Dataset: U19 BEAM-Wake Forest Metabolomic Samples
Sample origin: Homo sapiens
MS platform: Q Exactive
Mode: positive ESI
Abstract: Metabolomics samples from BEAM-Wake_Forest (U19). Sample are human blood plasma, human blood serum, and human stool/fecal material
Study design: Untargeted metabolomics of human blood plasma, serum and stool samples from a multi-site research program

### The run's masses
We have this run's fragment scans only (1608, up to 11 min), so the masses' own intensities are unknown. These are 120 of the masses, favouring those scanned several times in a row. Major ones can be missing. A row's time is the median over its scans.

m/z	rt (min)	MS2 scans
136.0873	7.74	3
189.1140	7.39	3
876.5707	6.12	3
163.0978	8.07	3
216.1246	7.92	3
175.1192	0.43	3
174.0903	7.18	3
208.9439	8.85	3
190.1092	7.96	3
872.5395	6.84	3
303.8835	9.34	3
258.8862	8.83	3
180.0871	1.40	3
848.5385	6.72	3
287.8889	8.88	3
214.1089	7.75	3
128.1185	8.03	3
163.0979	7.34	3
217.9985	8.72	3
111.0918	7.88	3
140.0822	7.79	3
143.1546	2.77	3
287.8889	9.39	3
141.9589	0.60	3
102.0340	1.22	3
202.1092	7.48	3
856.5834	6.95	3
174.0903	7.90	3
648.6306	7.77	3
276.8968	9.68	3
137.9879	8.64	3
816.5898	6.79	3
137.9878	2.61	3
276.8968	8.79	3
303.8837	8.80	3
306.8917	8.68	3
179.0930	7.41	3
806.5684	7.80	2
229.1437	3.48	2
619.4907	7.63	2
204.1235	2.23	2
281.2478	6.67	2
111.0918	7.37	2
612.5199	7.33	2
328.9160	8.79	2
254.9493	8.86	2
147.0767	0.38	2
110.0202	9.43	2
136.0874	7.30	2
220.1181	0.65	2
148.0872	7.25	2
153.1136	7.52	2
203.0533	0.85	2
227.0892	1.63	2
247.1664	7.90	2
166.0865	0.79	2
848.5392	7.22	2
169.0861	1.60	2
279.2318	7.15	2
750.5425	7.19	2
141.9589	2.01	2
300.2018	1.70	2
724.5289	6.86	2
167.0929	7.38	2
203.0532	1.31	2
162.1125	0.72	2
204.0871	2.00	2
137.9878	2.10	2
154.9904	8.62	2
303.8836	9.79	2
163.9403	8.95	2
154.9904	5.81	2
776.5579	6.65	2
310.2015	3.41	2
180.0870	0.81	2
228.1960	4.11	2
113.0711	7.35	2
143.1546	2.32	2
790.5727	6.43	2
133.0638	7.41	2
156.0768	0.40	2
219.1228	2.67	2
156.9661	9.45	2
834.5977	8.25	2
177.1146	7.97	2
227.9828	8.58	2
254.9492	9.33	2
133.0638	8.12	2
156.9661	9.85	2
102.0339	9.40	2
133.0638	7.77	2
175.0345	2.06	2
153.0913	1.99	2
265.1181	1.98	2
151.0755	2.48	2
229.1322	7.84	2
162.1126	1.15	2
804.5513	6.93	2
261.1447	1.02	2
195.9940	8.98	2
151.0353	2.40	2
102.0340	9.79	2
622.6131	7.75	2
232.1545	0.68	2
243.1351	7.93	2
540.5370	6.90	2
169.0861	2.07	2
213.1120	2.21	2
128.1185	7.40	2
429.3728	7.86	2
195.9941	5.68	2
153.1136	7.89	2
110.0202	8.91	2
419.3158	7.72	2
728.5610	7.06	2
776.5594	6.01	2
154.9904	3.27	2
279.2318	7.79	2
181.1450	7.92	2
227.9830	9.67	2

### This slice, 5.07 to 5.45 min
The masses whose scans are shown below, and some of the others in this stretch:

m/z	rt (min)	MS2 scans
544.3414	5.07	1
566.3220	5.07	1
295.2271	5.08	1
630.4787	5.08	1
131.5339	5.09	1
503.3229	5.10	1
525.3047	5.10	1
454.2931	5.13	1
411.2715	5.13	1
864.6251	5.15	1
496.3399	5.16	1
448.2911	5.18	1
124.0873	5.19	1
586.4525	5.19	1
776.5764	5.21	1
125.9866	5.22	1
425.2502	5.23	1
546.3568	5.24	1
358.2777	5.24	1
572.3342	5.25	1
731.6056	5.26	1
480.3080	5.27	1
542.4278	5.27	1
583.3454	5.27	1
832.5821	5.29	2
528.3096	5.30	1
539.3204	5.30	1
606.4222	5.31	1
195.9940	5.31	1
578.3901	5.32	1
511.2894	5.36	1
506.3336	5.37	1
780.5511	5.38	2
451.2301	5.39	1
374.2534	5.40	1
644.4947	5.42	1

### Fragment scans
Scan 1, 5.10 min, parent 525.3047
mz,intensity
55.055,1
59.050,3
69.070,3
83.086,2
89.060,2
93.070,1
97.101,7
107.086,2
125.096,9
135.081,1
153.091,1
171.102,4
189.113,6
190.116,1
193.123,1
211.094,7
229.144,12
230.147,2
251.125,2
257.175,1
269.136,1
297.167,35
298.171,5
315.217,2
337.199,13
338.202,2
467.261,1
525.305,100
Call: Best ion formula, uncertain: C26H46NaO9+. This ion alone may not settle the call. Confidence 0.74.
Peak formulas, by exact mass: 525.305 C26H46NaO9+ (precursor); 337.199 C17H30NaO5+; 315.217 C17H31O5+; 297.167 C14H26NaO5+; 251.125 C12H20NaO4+; 229.144 C12H21O4+; 211.094 C9H16NaO4+; 189.113 C9H17O4+; 171.102 C9H15O3+; 153.091 C9H13O2+; 125.096 C8H13O+; 107.086 C8H11+; 97.101 C7H13+; 89.060 C4H9O2+; 83.086 C6H11+; 69.070 C5H9+; 59.050 C3H7O+

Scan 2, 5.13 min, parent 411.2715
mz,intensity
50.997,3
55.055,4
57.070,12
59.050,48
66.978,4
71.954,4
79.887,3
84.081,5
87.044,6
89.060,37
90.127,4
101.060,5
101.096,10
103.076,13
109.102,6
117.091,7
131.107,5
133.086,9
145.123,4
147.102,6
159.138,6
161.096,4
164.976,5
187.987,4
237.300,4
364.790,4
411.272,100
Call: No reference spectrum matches. Formula: undetermined. By mass alone: 159.138 C9H19O2+, 147.102 C7H15O3+, 145.123 C8H17O2+, 133.086 C6H13O3+, 131.107 C7H15O2+, 117.091 C6H13O2+, 109.102 C8H13+, 103.076 C5H11O2+, 101.096 C6H13O+, 101.060 C5H9O2+, 89.060 C4H9O2+, 87.044 C4H7O2+, 84.081 C5H10N+, 59.050 C3H7O+. Often a marker: 133.086 (polyethylene glycol unit), 89.060 (polyethylene glycol unit); isomers are possible.

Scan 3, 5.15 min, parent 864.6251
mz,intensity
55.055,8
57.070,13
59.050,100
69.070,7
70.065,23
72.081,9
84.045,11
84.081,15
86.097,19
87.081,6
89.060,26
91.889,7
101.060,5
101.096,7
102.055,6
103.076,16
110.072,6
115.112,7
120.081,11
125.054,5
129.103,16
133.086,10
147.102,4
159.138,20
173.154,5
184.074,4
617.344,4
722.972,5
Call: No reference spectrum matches. Formula: undetermined. By mass alone: 159.138 C9H19O2+, 133.086 C6H13O3+, 129.103 C6H13N2O+, 120.081 C8H10N+, 115.112 C7H15O+, 110.072 C5H8N3+, 103.076 C5H11O2+, 102.055 C4H8NO2+, 101.096 C6H13O+, 89.060 C4H9O2+, 87.081 C5H11O+, 86.097 C5H12N+, 84.081 C5H10N+, 84.045 C4H6NO+, 72.081 C4H10N+, 70.065 C4H8N+, 69.070 C5H9+, 59.050 C3H7O+. Often a marker: 89.060 (polyethylene glycol unit), 84.081 (lysine or pipecolate immonium), 70.065 (proline immonium); isomers are possible.

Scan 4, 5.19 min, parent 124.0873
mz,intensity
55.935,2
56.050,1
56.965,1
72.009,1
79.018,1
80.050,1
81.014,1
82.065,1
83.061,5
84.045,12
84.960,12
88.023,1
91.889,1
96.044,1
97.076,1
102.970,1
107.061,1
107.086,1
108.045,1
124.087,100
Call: Best ion formula, uncertain: C6H10N3+. The call may need more than this one scan.

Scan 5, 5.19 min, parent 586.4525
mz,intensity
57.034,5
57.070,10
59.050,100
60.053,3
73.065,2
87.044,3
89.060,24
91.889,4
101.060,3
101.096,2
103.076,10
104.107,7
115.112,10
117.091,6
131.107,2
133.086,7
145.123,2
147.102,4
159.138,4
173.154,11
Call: Ion C29H64NO10+, likely [M+NH4]+ of C29H60O10; structure open. Confidence 0.88. Likely class: Organooxygen compounds.
Peak formulas, by exact mass: 173.154 C10H21O2+; 159.138 C9H19O2+; 147.102 C7H15O3+; 133.086 C6H13O3+; 117.091 C6H13O2+; 115.112 C7H15O+; 103.076 C5H11O2+; 89.060 C4H9O2+; 59.050 C3H7O+; 57.070 C4H9+; 57.034 C3H5O+

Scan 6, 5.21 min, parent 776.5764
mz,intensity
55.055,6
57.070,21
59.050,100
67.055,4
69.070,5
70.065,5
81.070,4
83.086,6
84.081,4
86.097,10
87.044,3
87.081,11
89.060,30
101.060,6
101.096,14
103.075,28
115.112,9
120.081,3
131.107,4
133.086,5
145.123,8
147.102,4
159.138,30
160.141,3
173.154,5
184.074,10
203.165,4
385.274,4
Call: Ion C38H82NO14+, likely [M+NH4]+ of C38H78O14; structure open. Confidence 0.77.
Peak formulas, by exact mass: 385.274 C25H37O3+; 173.154 C10H21O2+; 159.138 C9H19O2+; 147.102 C7H15O3+; 145.123 C8H17O2+; 133.086 C6H13O3+; 131.107 C7H15O2+; 115.112 C7H15O+; 103.075 C5H11O2+; 101.096 C6H13O+; 101.060 C5H9O2+; 89.060 C4H9O2+; 87.081 C5H11O+; 83.086 C6H11+; 69.070 C5H9+; 67.055 C5H7+; 59.050 C3H7O+; 57.070 C4H9+; 55.055 C4H7+

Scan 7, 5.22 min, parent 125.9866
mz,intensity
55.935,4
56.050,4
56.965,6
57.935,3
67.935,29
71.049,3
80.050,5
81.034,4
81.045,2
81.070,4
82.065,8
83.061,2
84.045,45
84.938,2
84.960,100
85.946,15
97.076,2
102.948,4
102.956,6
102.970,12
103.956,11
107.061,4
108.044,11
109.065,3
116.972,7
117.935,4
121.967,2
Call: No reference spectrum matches. Formula: undetermined.

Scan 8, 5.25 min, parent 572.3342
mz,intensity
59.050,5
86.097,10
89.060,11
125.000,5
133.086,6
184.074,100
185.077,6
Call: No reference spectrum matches. Formula: undetermined. By mass alone: 133.086 C6H13O3+, 89.060 C4H9O2+, 86.097 C5H12N+, 59.050 C3H7O+.

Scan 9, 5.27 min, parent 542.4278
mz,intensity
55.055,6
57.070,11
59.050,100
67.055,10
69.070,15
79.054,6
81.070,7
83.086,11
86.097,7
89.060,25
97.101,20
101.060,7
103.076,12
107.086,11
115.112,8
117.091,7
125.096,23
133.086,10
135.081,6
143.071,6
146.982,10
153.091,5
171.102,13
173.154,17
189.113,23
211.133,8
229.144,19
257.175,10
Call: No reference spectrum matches. Formula: undetermined. By mass alone: 173.154 C10H21O2+, 171.102 C9H15O3+, 143.071 C7H11O3+, 135.081 C9H11O+, 133.086 C6H13O3+, 125.096 C8H13O+, 117.091 C6H13O2+, 115.112 C7H15O+, 107.086 C8H11+, 103.076 C5H11O2+, 101.060 C5H9O2+, 97.101 C7H13+, 89.060 C4H9O2+, 86.097 C5H12N+, 83.086 C6H11+, 81.070 C6H9+, 79.054 C6H7+, 69.070 C5H9+, 67.055 C5H7+, 59.050 C3H7O+, 57.070 C4H9+, 55.055 C4H7+. Often a marker: 89.060 (polyethylene glycol unit); isomers are possible.

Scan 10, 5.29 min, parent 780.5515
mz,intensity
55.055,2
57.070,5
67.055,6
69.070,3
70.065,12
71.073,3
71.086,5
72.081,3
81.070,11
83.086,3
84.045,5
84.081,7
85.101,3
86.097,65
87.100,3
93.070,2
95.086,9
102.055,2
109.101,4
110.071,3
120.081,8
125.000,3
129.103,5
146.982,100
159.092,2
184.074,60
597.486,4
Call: Best ion formula, uncertain: C44H79NO8P+. Confidence 0.69. Likely class: Glycerophospholipids.
Peak formulas, by exact mass: 597.486 C32H70O7P+; 184.074 C5H15NO4P+; 120.081 C8H10N+; 109.101 C8H13+; 95.086 C7H11+; 86.097 C5H12N+; 84.081 C5H10N+; 84.045 C4H6NO+; 81.070 C6H9+; 71.086 C5H11+; 70.065 C4H8N+; 67.055 C5H7+; 57.070 C4H9+

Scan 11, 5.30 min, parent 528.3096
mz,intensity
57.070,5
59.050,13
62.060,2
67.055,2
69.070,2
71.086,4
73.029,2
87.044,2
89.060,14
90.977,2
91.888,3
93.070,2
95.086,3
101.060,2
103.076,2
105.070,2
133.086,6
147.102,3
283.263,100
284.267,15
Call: Best ion formula, uncertain: C27H47NO7P+. This scan alone may not settle the call. Confidence 0.84.
Peak formulas, by exact mass: 283.263 C18H35O2+; 59.050 C3H7O+; 57.070 C4H9+

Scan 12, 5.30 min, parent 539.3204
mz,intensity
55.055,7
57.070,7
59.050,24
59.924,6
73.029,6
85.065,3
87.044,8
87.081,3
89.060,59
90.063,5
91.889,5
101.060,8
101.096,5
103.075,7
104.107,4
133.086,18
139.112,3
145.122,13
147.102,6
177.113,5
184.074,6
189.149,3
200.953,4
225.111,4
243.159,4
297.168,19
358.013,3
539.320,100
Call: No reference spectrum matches. Formula: undetermined. By mass alone: 147.102 C7H15O3+, 145.122 C8H17O2+, 139.112 C9H15O+, 133.086 C6H13O3+, 104.107 C5H14NO+, 103.075 C5H11O2+, 101.096 C6H13O+, 101.060 C5H9O2+, 89.060 C4H9O2+, 87.081 C5H11O+, 87.044 C4H7O2+, 85.065 C5H9O+, 73.029 C3H5O2+, 59.050 C3H7O+, 57.070 C4H9+, 55.055 C4H7+. Often a marker: 133.086 (polyethylene glycol unit), 89.060 (polyethylene glycol unit); isomers are possible.

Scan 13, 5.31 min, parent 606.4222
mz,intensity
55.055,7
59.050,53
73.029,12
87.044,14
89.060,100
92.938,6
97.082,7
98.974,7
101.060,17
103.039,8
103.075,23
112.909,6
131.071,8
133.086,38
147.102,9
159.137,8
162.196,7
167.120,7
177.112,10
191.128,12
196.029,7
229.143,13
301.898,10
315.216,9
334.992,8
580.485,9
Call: Best ion formula, uncertain: C31H60NO10+. This scan alone may not settle the call. Confidence 0.69.
Peak formulas, by exact mass: 315.216 C17H31O5+; 229.143 C12H21O4+; 191.128 C9H19O4+; 177.112 C8H17O4+; 147.102 C7H15O3+; 133.086 C6H13O3+; 131.071 C6H11O3+; 103.075 C5H11O2+; 103.039 C4H7O3+; 101.060 C5H9O2+; 89.060 C4H9O2+; 87.044 C4H7O2+; 73.029 C3H5O2+; 59.050 C3H7O+; 55.055 C4H7+

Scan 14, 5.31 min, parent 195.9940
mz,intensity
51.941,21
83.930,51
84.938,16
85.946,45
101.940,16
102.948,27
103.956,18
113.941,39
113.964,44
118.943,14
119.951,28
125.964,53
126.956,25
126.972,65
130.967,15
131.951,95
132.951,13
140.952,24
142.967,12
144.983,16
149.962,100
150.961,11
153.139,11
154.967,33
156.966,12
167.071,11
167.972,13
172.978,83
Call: Reads as inorganic or metal-containing ion. Confidence 0.80.

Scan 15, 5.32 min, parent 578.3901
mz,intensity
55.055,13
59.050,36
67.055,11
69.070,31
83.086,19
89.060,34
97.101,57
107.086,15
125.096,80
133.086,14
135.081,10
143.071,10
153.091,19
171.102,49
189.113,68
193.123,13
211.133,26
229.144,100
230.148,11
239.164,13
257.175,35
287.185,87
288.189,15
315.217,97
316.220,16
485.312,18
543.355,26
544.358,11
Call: Best ion formula, uncertain: C29H56NO10+. Confidence 0.70.
Peak formulas, by exact mass: 543.355 C29H51O9+ loss of H2O + NH3; 485.312 C26H45O8+; 315.217 C17H31O5+; 287.185 C15H27O5+; 257.175 C14H25O4+; 239.164 C14H23O3+; 229.144 C12H21O4+; 211.133 C12H19O3+; 193.123 C12H17O2+; 189.113 C9H17O4+; 171.102 C9H15O3+; 153.091 C9H13O2+; 143.071 C7H11O3+; 135.081 C9H11O+; 133.086 C6H13O3+; 125.096 C8H13O+; 107.086 C8H11+; 97.101 C7H13+; 89.060 C4H9O2+; 83.086 C6H11+; 69.070 C5H9+; 67.055 C5H7+; 59.050 C3H7O+; 55.055 C4H7+

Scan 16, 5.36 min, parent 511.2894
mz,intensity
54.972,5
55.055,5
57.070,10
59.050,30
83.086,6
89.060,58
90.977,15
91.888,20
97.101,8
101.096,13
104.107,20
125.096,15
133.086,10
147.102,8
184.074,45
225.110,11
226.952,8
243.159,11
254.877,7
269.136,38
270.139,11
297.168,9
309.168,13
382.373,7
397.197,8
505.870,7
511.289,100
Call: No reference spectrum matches. Formula: undetermined. By mass alone: 147.102 C7H15O3+, 133.086 C6H13O3+, 125.096 C8H13O+, 104.107 C5H14NO+, 101.096 C6H13O+, 97.101 C7H13+, 89.060 C4H9O2+, 83.086 C6H11+, 59.050 C3H7O+, 57.070 C4H9+, 55.055 C4H7+. Often a marker: 133.086 (polyethylene glycol unit), 104.107 (choline), 89.060 (polyethylene glycol unit); isomers are possible.

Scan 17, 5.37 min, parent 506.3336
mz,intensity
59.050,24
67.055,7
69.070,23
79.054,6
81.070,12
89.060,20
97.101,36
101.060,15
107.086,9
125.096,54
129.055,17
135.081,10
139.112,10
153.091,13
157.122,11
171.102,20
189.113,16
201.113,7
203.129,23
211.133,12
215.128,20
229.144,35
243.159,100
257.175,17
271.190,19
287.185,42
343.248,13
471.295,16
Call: Ion C25H48NO9+, likely [M+NH4]+ of C25H44O9; structure open. This scan alone may not settle the call. Confidence 0.78.
Peak formulas, by exact mass: 471.295 C25H43O8+ loss of H2O + NH3; 343.248 C19H35O5+; 287.185 C15H27O5+; 271.190 C15H27O4+; 257.175 C14H25O4+; 243.159 C13H23O4+; 229.144 C12H21O4+; 215.128 C11H19O4+; 211.133 C12H19O3+; 203.129 C10H19O4+; 201.113 C10H17O4+; 189.113 C9H17O4+; 171.102 C9H15O3+; 157.122 C9H17O2+; 153.091 C9H13O2+; 139.112 C9H15O+; 135.081 C9H11O+; 129.055 C6H9O3+; 125.096 C8H13O+; 107.086 C8H11+; 101.060 C5H9O2+; 97.101 C7H13+; 89.060 C4H9O2+; 81.070 C6H9+; 79.054 C6H7+; 69.070 C5H9+; 67.055 C5H7+; 59.050 C3H7O+

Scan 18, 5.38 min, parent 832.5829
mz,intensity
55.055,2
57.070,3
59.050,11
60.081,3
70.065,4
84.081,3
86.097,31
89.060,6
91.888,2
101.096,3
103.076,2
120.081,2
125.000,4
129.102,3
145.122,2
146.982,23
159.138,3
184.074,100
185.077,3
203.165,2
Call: Best ion formula, uncertain: C46H84NNaO8P+. Confidence 0.81. Likely class: Glycerophospholipids.
Peak formulas, by exact mass: 146.982 C2H5NaO4P+; 86.097 C5H12N+; 59.050 C3H7O+

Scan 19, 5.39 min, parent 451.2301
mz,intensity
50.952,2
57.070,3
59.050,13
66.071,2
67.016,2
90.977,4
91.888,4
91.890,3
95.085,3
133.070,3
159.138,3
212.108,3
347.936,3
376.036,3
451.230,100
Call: Ion formula C22H36NaO8+; adduct and structure open. This ion alone may not settle the call.

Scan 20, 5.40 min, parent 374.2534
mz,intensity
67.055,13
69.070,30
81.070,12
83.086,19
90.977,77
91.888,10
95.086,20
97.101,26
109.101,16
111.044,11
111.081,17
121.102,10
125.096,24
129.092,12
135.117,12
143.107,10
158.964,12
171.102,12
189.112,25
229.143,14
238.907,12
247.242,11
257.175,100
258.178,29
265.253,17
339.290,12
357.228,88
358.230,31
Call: Ion C19H36NO6+, likely [M+NH4]+ of C19H32O6; structure open. Confidence 0.81.
Peak formulas, by exact mass: 357.228 C19H33O6+ loss of NH3; 265.253 C18H33O+; 257.175 C14H25O4+; 247.242 C18H31+; 229.143 C12H21O4+; 189.112 C9H17O4+; 171.102 C9H15O3+; 143.107 C8H15O2+; 135.117 C10H15+; 129.092 C7H13O2+; 125.096 C8H13O+; 121.102 C9H13+; 111.081 C7H11O+; 111.044 C6H7O2+; 109.101 C8H13+; 97.101 C7H13+; 95.086 C7H11+; 83.086 C6H11+; 81.070 C6H9+; 69.070 C5H9+; 67.055 C5H7+

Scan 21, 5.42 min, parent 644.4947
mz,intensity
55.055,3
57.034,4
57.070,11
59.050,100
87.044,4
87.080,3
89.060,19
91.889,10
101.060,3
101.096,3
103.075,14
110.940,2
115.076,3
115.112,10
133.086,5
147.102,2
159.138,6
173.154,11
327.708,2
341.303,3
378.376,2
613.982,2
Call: Ion C32H70NO11+, likely [M+NH4]+ of C32H66O11; structure open. Confidence 0.89. Likely class: Organooxygen compounds.
Peak formulas, by exact mass: 173.154 C10H21O2+; 159.138 C9H19O2+; 133.086 C6H13O3+; 115.112 C7H15O+; 103.075 C5H11O2+; 89.060 C4H9O2+; 59.050 C3H7O+; 57.070 C4H9+

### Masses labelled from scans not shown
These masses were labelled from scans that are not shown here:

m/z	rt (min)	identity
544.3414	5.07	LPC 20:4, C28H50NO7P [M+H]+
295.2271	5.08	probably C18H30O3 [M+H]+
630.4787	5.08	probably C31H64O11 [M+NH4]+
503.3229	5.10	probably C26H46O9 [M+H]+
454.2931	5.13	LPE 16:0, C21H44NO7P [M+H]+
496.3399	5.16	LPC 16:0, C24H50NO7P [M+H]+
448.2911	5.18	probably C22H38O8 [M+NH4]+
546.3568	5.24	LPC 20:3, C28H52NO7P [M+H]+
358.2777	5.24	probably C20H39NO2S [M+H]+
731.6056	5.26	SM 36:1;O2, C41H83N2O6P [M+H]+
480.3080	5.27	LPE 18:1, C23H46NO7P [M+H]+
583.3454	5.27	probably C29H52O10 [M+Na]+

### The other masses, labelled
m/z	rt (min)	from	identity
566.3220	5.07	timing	probably [M+Na]+ of the molecule that gives 544.3414 (LPC 20:4)
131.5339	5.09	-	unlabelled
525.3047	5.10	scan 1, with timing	probably [M+Na]+ of the molecule that gives 503.3229 (C26H46O9)
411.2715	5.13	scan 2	unlabelled
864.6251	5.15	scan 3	unlabelled
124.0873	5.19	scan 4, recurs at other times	tentatively C6H10N3+ (perhaps background, or a peak's tail)
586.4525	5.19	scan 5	probably C29H60O10 [M+NH4]+
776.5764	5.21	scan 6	probably C38H78O14 [M+NH4]+
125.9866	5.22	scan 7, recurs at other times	unlabelled (perhaps background, or a peak's tail)
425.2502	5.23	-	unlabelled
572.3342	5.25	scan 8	unlabelled
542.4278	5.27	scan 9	unlabelled
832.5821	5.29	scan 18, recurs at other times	tentatively C46H84NNaO8P+ (perhaps background, or a peak's tail)
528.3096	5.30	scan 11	tentatively C27H47NO7P+
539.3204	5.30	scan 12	unlabelled
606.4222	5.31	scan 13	tentatively C31H60NO10+
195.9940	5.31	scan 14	probably an inorganic or metal-containing ion
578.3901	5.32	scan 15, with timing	probably [M+NH4]+ of the molecule that gives 583.3454 (C29H52O10)
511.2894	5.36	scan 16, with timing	probably [M+Na]+ of the molecule that gives 506.3336 (C25H44O9)
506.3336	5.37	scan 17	probably C25H44O9 [M+NH4]+
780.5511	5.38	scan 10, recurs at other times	tentatively C44H79NO8P+ (perhaps background, or a peak's tail)
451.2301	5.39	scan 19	probably C22H36NaO8+
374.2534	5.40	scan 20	probably C19H32O6 [M+NH4]+
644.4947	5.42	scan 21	probably C32H66O11 [M+NH4]+

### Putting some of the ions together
- At 5.07 min, 2 masses probably come from one molecule, LPC 20:4 (C28H50NO7P): 544.3414 [M+H]+ and 566.3220 [M+Na]+.
- At 5.10 min, 2 masses probably come from one molecule, C26H46O9: 503.3229 [M+H]+ and 525.3047 [M+Na]+.
- At 5.27 min, 2 masses probably come from one molecule, C29H52O10: 583.3454 [M+Na]+ and 578.3901 [M+NH4]+.
- At 5.37 min, 2 masses probably come from one molecule, C25H44O9: 506.3336 [M+NH4]+ and 511.2894 [M+Na]+.